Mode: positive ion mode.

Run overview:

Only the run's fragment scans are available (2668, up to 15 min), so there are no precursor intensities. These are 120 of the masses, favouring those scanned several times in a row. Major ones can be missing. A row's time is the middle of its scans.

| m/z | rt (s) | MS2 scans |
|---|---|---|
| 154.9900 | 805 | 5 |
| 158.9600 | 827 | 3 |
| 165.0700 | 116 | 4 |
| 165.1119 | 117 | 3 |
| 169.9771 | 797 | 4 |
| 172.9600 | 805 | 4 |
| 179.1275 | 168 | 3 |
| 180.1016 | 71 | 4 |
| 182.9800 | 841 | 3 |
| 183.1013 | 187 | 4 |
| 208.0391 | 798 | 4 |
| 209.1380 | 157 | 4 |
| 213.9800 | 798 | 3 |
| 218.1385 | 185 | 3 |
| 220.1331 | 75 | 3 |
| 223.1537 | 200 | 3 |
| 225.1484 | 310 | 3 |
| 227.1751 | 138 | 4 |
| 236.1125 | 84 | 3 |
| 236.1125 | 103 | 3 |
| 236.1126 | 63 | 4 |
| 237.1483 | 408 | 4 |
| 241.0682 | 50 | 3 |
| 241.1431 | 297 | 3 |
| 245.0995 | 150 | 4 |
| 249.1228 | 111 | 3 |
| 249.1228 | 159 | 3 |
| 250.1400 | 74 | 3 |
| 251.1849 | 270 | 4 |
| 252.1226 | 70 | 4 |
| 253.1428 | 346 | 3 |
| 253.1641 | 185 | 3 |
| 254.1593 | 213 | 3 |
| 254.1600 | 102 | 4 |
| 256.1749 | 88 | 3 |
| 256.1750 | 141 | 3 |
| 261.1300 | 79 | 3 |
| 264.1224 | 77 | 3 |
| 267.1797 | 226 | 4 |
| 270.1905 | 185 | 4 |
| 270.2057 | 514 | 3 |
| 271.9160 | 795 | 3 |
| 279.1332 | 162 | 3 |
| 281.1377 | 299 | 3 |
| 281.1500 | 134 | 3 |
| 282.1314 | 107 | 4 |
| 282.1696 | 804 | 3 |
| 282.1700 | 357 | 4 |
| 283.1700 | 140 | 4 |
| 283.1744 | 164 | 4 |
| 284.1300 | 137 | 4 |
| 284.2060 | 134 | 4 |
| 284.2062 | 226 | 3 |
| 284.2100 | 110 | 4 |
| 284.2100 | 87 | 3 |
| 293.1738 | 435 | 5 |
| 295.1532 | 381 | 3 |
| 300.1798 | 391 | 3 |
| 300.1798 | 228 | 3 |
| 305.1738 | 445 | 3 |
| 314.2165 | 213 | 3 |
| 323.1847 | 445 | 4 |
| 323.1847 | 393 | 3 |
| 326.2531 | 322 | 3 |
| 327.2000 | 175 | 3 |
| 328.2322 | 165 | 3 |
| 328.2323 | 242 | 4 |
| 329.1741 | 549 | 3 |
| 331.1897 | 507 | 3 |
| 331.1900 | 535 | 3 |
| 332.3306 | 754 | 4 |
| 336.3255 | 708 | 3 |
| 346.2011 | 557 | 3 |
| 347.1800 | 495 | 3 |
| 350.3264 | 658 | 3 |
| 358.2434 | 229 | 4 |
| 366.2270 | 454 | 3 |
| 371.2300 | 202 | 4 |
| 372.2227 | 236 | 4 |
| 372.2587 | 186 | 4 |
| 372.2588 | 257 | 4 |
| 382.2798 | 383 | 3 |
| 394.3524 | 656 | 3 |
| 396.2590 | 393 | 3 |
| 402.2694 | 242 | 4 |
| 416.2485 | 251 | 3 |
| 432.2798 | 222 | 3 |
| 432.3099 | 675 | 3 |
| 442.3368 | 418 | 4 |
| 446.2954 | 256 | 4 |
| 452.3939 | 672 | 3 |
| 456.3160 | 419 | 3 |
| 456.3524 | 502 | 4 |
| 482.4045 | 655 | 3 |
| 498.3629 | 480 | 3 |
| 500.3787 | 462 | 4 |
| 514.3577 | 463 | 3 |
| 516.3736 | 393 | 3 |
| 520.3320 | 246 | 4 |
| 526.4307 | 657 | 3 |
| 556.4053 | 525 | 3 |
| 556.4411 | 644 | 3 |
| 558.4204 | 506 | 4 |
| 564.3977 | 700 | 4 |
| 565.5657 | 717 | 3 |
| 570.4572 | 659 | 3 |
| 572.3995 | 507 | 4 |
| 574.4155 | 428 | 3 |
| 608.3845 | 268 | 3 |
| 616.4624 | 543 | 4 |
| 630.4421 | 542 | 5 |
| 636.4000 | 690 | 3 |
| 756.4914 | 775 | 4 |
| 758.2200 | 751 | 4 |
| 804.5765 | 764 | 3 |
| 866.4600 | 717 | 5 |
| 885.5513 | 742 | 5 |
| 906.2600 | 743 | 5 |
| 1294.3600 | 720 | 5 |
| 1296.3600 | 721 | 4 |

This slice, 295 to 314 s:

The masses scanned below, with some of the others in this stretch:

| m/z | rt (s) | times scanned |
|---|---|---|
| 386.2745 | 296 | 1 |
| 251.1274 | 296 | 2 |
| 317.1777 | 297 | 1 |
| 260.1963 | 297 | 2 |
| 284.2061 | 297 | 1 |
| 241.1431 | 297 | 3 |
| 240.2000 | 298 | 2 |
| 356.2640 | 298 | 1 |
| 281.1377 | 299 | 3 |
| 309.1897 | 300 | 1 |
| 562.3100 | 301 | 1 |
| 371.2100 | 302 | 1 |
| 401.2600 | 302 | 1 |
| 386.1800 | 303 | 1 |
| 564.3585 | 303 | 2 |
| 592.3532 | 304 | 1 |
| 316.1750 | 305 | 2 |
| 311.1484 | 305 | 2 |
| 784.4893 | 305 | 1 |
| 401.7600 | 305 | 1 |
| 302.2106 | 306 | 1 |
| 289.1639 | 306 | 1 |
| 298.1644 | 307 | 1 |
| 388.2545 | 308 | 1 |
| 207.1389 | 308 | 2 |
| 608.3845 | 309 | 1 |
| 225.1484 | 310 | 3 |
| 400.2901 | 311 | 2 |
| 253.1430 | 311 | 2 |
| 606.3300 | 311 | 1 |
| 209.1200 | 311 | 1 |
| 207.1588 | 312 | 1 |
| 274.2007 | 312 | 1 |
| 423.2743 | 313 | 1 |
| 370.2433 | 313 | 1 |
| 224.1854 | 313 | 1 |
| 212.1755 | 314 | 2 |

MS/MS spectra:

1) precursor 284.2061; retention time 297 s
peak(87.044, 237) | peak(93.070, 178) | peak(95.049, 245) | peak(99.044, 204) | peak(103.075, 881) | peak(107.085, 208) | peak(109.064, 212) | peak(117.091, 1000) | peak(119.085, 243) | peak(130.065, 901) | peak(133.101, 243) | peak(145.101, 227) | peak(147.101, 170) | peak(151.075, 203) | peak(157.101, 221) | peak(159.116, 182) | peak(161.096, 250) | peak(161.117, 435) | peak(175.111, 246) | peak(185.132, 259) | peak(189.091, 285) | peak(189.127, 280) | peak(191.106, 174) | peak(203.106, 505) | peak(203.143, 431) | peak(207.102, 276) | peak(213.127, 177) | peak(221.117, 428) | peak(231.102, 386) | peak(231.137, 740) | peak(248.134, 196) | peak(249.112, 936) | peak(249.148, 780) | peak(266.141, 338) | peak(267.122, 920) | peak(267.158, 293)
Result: Tentative composition C12H30NO6+. This spectrum alone may not be enough to confirm it. Much of the strong signal is not assigned to this ion.

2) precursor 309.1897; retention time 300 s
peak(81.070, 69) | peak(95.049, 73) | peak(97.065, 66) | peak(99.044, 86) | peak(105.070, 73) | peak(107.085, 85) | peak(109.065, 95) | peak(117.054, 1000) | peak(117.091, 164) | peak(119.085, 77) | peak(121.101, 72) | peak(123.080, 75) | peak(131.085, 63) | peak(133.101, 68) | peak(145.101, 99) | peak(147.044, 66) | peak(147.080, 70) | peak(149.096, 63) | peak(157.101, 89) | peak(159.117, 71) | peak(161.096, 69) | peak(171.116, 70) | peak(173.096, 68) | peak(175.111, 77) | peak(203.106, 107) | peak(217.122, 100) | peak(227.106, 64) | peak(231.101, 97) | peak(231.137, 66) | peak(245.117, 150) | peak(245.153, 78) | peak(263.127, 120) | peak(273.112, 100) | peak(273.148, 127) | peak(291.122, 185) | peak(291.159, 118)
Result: By mass alone: 159.117 C12H15+, 149.096 C10H13O+, 123.080 C8H11O+, 119.085 C9H11+, 117.091 C6H13O2+, 117.054 C5H9O3+, 109.065 C7H9O+, 107.085 C8H11+, 105.070 C8H9+, 99.044 C5H7O2+, 97.065 C6H9O+, 95.049 C6H7O+, 81.070 C6H9+. Ranked ion formulas (unconfirmed): C14H29O7+, score 0.10.

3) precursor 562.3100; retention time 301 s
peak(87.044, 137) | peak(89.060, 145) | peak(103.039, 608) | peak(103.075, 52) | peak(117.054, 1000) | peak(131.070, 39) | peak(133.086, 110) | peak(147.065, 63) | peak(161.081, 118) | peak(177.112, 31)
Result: By mass alone: 161.081 C7H13O4+, 147.065 C6H11O4+, 117.054 C5H9O3+, 103.075 C5H11O2+, 103.039 C4H7O3+, 89.060 C4H9O2+, 87.044 C4H7O2+.

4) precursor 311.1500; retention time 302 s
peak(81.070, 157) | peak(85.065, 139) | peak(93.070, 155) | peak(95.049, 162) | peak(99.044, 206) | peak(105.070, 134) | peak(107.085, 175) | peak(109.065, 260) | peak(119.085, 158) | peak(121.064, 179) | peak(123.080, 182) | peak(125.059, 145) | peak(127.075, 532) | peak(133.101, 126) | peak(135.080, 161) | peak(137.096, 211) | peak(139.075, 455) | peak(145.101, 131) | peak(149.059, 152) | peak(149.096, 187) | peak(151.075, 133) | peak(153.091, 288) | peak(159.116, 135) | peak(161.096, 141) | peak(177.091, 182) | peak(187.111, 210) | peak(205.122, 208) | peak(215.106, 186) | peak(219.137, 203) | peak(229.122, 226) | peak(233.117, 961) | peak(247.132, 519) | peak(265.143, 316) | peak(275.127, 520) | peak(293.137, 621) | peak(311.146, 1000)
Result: By mass alone: 159.116 C12H15+, 151.075 C9H11O2+, 149.096 C10H13O+, 137.096 C9H13O+, 135.080 C9H11O+, 127.075 C7H11O2+, 125.059 C7H9O2+, 123.080 C8H11O+, 121.064 C8H9O+, 119.085 C9H11+, 109.065 C7H9O+, 107.085 C8H11+, 105.070 C8H9+, 99.044 C5H7O2+, 95.049 C6H7O+, 93.070 C7H9+, 85.065 C5H9O+, 81.070 C6H9+.

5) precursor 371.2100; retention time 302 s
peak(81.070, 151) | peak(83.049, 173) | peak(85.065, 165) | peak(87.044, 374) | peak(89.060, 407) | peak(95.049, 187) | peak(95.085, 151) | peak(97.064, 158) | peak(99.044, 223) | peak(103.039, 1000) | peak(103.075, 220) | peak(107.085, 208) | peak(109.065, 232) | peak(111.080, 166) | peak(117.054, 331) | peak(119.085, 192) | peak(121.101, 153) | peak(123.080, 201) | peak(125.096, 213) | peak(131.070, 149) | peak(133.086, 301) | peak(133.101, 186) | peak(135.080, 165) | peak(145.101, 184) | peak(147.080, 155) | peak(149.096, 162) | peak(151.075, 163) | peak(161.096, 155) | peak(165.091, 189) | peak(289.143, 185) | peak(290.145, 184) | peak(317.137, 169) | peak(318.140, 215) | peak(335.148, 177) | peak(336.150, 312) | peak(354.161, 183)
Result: By mass alone: 151.075 C9H11O2+, 149.096 C10H13O+, 135.080 C9H11O+, 131.070 C6H11O3+, 125.096 C8H13O+, 123.080 C8H11O+, 119.085 C9H11+, 117.054 C5H9O3+, 111.080 C7H11O+, 109.065 C7H9O+, 107.085 C8H11+, 103.075 C5H11O2+, 103.039 C4H7O3+, 99.044 C5H7O2+, 97.064 C6H9O+, 95.085 C7H11+, 95.049 C6H7O+, 89.060 C4H9O2+, 87.044 C4H7O2+, 85.065 C5H9O+, 83.049 C5H7O+, 81.070 C6H9+.

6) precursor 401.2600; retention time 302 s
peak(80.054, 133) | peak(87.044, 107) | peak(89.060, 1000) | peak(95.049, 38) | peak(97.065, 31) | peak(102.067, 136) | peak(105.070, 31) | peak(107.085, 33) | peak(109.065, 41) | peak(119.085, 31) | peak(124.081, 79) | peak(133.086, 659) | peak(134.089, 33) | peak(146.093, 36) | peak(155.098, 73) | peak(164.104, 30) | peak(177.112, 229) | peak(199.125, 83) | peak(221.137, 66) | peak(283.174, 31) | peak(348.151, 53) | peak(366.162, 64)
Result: By mass alone: 89.060 C4H9O2+, 87.044 C4H7O2+.

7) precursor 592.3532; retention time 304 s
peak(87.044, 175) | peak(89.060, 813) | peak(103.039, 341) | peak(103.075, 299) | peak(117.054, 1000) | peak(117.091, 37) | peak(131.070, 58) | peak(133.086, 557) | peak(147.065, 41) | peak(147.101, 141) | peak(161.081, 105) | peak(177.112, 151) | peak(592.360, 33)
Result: Likely COC(=O)COCCOCCOCCOCCOCCOCCOCCOCCOCCOCCOCCO (C25H50O14, [M+NH4]+). Class: Carboxylic acids and derivatives.
Peak formulas, by exact mass: m/z 87.044 C4H7O2+; m/z 89.060 C4H9O2+ (*CCOCCO); m/z 103.039 C4H7O3+; m/z 103.075 C5H11O2+; m/z 117.054 C5H9O3+; m/z 131.070 C6H11O3+; m/z 147.065 C6H11O4+; m/z 147.101 C7H15O3+; m/z 161.081 C7H13O4+; m/z 177.112 C8H17O4+ (*CCOCCOCCOCCO)
Chance of each structure for C25H50O14 [M+NH4]+: 0.72 COC(=O)COCCOCCOCCOCCOCCOCCOCCOCCOCCOCCOCCO; 0.28 none of these

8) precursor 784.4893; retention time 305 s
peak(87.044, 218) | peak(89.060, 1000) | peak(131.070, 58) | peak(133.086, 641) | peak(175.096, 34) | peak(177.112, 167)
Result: Likely HO-PEG17-OH, OCCOCCOCCOCCOCCOCCOCCOCCOCCOCCOCCOCCOCCOCCOCCOCCOCCO (C34H70O18, [M+NH4]+). Class: Organooxygen compounds.
Peak formulas, by exact mass: m/z 87.044 C4H7O2+; m/z 89.060 C4H9O2+ (*CCOCCO); m/z 131.070 C6H11O3+; m/z 177.112 C8H17O4+ (*CCOCCOCCOCCO)
Chance of each structure for C34H70O18 [M+NH4]+: 0.87 HO-PEG17-OH, OCCOCCOCCOCCOCCOCCOCCOCCOCCOCCOCCOCCOCCOCCOCCOCCOCCO; 0.13 none of these

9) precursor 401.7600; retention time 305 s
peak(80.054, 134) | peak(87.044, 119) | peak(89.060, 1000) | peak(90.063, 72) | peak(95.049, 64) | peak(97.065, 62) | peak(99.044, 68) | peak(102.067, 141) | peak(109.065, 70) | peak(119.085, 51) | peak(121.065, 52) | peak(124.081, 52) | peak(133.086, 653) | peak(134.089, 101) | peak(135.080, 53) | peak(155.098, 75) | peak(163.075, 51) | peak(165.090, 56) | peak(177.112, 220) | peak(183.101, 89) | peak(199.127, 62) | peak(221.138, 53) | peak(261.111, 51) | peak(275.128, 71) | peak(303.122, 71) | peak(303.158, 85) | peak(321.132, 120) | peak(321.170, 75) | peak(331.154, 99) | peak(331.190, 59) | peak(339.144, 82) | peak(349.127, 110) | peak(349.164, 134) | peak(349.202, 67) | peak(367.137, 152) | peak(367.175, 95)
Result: By mass alone: 135.080 C9H11O+, 121.065 C8H9O+, 119.085 C9H11+, 109.065 C7H9O+, 99.044 C5H7O2+, 97.065 C6H9O+, 95.049 C6H7O+, 89.060 C4H9O2+, 87.044 C4H7O2+.

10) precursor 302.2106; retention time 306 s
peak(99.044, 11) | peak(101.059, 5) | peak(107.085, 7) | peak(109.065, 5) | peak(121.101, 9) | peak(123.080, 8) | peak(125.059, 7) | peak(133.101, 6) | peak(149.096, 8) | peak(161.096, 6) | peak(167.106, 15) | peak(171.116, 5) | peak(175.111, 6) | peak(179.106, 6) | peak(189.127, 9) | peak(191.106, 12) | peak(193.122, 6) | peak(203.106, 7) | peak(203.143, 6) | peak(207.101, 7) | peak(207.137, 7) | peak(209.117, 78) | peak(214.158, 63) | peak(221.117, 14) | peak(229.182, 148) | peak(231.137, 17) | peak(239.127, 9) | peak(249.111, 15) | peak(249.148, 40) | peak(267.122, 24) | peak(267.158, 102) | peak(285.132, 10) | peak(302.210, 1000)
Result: By mass alone: 149.096 C10H13O+, 123.080 C8H11O+, 107.085 C8H11+, 99.044 C5H7O2+.

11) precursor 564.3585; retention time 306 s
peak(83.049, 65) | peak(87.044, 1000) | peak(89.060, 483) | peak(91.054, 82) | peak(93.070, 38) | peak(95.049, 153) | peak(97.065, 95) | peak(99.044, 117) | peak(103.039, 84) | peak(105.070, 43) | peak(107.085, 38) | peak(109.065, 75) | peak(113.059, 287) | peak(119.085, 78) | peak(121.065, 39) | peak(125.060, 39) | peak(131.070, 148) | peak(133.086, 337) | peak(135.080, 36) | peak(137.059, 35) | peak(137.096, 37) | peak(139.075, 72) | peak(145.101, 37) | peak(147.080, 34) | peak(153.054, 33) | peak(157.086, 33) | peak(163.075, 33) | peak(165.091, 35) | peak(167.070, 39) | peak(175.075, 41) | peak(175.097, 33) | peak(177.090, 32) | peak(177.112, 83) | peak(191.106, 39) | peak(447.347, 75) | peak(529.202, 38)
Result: Likely dodecaethylene glycol, OCCOCCOCCOCCOCCOCCOCCOCCOCCOCCOCCOCCO (C24H50O13, [M+NH4]+). Class: Organooxygen compounds.
Peak formulas, by exact mass: m/z 83.049 C5H7O+; m/z 87.044 C4H7O2+; m/z 89.060 C4H9O2+ (*CCOCCO); m/z 91.054 C7H7+; m/z 95.049 C6H7O+; m/z 97.065 C6H9O+; m/z 99.044 C5H7O2+; m/z 103.039 C4H7O3+; m/z 105.070 C8H9+; m/z 109.065 C7H9O+; m/z 113.059 C6H9O2+; m/z 119.085 C9H11+; m/z 131.070 C6H11O3+; m/z 139.075 C8H11O2+; m/z 175.075 C11H11O2+; m/z 177.112 C8H17O4+ (*CCOCCOCCOCCO)
Chance of each structure for C24H50O13 [M+NH4]+: 0.82 dodecaethylene glycol, OCCOCCOCCOCCOCCOCCOCCOCCOCCOCCOCCOCCO; 0.18 none of these

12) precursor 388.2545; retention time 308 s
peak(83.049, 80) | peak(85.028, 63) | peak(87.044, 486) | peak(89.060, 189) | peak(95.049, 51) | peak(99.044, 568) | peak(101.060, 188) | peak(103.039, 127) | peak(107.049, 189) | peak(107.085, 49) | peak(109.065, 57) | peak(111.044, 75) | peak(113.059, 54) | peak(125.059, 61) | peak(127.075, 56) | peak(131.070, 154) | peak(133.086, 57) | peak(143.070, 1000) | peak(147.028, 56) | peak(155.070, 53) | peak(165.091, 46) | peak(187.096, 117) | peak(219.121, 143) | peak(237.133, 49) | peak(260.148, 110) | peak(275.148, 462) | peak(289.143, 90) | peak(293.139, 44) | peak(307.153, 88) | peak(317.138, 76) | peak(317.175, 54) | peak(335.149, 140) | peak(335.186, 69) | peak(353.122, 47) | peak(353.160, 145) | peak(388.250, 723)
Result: By mass alone: 155.070 C8H11O3+, 147.028 C5H7O5+, 143.070 C7H11O3+, 131.070 C6H11O3+, 127.075 C7H11O2+, 125.059 C7H9O2+, 113.059 C6H9O2+, 111.044 C6H7O2+, 109.065 C7H9O+, 107.049 C7H7O+, 103.039 C4H7O3+, 101.060 C5H9O2+, 99.044 C5H7O2+, 95.049 C6H7O+, 89.060 C4H9O2+, 87.044 C4H7O2+, 85.028 C4H5O2+, 83.049 C5H7O+.

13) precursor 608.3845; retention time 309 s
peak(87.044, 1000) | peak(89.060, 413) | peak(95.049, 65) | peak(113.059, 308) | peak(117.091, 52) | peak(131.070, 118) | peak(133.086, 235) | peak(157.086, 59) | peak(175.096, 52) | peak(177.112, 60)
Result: Likely HO-PEG13-OH, OCCOCCOCCOCCOCCOCCOCCOCCOCCOCCOCCOCCOCCO (C26H54O14, [M+NH4]+). Class: Organooxygen compounds.
Peak formulas, by exact mass: m/z 87.044 C4H7O2+; m/z 89.060 C4H9O2+ (*CCOCCO); m/z 95.049 C6H7O+; m/z 113.059 C6H9O2+; m/z 117.091 C6H13O2+; m/z 131.070 C6H11O3+; m/z 157.086 C8H13O3+; m/z 175.096 C8H15O4+; m/z 177.112 C8H17O4+ (*CCOCCOCCOCCO)
Chance of each structure for C26H54O14 [M+NH4]+: 0.79 HO-PEG13-OH, OCCOCCOCCOCCOCCOCCOCCOCCOCCOCCOCCOCCOCCO; 0.21 none of these

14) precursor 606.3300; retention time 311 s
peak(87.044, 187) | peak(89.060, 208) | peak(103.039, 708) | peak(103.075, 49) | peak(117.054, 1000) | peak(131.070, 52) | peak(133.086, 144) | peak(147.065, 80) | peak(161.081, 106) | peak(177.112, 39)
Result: Likely COC(=O)COCCOCCOCCOCCOCCOCCOCCOCCOCCOCCOCC(=O)O (C25H48O15, [M+NH4]+). Class: Carboxylic acids and derivatives.
Peak formulas, by exact mass: m/z 87.044 C4H7O2+; m/z 89.060 C4H9O2+; m/z 103.039 C4H7O3+; m/z 103.075 C5H11O2+; m/z 117.054 C5H9O3+ (*CCOCC(=O)OC); m/z 131.070 C6H11O3+; m/z 147.065 C6H11O4+; m/z 161.081 C7H13O4+ (*CCOCCOCC(=O)OC)
Chance of each structure for C25H48O15 [M+NH4]+: 0.71 COC(=O)COCCOCCOCCOCCOCCOCCOCCOCCOCCOCCOCC(=O)O; 0.29 none of these

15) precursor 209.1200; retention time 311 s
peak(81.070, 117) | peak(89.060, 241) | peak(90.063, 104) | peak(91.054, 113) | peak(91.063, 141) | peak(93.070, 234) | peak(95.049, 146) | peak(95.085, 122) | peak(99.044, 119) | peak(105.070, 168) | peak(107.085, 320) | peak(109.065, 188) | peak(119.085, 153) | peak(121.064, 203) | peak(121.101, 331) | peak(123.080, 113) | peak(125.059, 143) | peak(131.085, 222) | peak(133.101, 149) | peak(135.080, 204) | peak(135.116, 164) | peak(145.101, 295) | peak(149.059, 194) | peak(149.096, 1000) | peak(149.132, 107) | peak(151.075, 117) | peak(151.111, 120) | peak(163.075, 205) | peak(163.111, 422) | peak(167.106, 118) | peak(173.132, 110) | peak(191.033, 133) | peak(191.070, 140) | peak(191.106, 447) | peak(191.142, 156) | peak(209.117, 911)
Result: By mass alone: 89.060 C4H9O2+.

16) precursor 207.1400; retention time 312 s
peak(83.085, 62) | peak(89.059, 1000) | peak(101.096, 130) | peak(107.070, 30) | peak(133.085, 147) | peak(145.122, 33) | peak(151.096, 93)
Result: C13H19O2+; most likely C13H18O2 as [M+H]+. No structure assigned.
Peak formulas, by exact mass: m/z 83.085 C6H11+; m/z 101.096 C6H13O+

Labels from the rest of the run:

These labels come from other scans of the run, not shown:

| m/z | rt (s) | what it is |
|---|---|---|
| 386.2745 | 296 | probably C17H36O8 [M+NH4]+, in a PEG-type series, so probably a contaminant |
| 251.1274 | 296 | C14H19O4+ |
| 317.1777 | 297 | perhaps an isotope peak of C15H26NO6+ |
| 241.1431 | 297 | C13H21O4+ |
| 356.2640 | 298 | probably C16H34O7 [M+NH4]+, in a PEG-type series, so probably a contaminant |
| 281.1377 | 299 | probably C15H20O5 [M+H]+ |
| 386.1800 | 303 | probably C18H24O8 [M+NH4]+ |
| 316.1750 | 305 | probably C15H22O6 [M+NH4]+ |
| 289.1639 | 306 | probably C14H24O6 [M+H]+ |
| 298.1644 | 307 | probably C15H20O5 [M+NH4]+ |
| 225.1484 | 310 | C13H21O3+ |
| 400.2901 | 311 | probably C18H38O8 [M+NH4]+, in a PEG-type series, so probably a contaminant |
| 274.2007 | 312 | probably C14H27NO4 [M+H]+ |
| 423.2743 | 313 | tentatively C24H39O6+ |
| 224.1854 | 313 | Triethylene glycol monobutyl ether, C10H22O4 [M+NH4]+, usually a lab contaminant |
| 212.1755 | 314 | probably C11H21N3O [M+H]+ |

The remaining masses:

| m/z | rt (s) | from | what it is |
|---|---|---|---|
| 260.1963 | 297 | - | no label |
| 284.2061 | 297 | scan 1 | tentatively C12H30NO6+ (the spectrum may be mixed) |
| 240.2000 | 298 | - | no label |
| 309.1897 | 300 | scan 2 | no label |
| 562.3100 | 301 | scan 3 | no label |
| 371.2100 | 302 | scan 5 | no label |
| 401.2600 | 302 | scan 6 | no label |
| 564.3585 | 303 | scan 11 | likely dodecaethylene glycol, C24H50O13 [M+NH4]+, usually a lab contaminant |
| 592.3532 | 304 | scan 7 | likely COC(=O)COCCOCCOCCOCCOCCOCCOCCOCCOCCOCCOCCO, C25H50O14 [M+NH4]+, usually a lab contaminant |
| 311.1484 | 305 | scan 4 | no label |
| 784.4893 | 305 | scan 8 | likely HO-PEG17-OH, C34H70O18 [M+NH4]+, usually a lab contaminant |
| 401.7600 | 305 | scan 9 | no label |
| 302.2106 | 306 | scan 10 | no label |
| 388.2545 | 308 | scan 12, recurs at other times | no label (perhaps background, or a peak's tail) |
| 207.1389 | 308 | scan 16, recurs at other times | probably C13H18O2 [M+H]+ (perhaps background, or a peak's tail) |
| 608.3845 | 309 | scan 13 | likely HO-PEG13-OH, C26H54O14 [M+NH4]+, usually a lab contaminant |
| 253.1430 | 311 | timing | probably [M+H-2H2O]+ of the molecule that gives 289.1639 (C14H24O6) |
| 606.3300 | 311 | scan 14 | likely COC(=O)COCCOCCOCCOCCOCCOCCOCCOCCOCCOCCOCC(=O)O, C25H48O15 [M+NH4]+, usually a lab contaminant |
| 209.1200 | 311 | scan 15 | no label |
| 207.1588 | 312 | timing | probably [M+H]+ of the molecule that gives 224.1854 (Triethylene glycol monobutyl ether), usually a lab contaminant |
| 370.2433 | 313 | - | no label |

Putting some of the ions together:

- At 306 s, 2 masses probably come from one molecule, C14H24O6: 289.1639 [M+H]+ and 253.1430 [M+H-2H2O]+.
- At 313 s, 2 masses probably come from one molecule, Triethylene glycol monobutyl ether (C10H22O4), usually a lab contaminant: 224.1854 [M+NH4]+ and 207.1588 [M+H]+.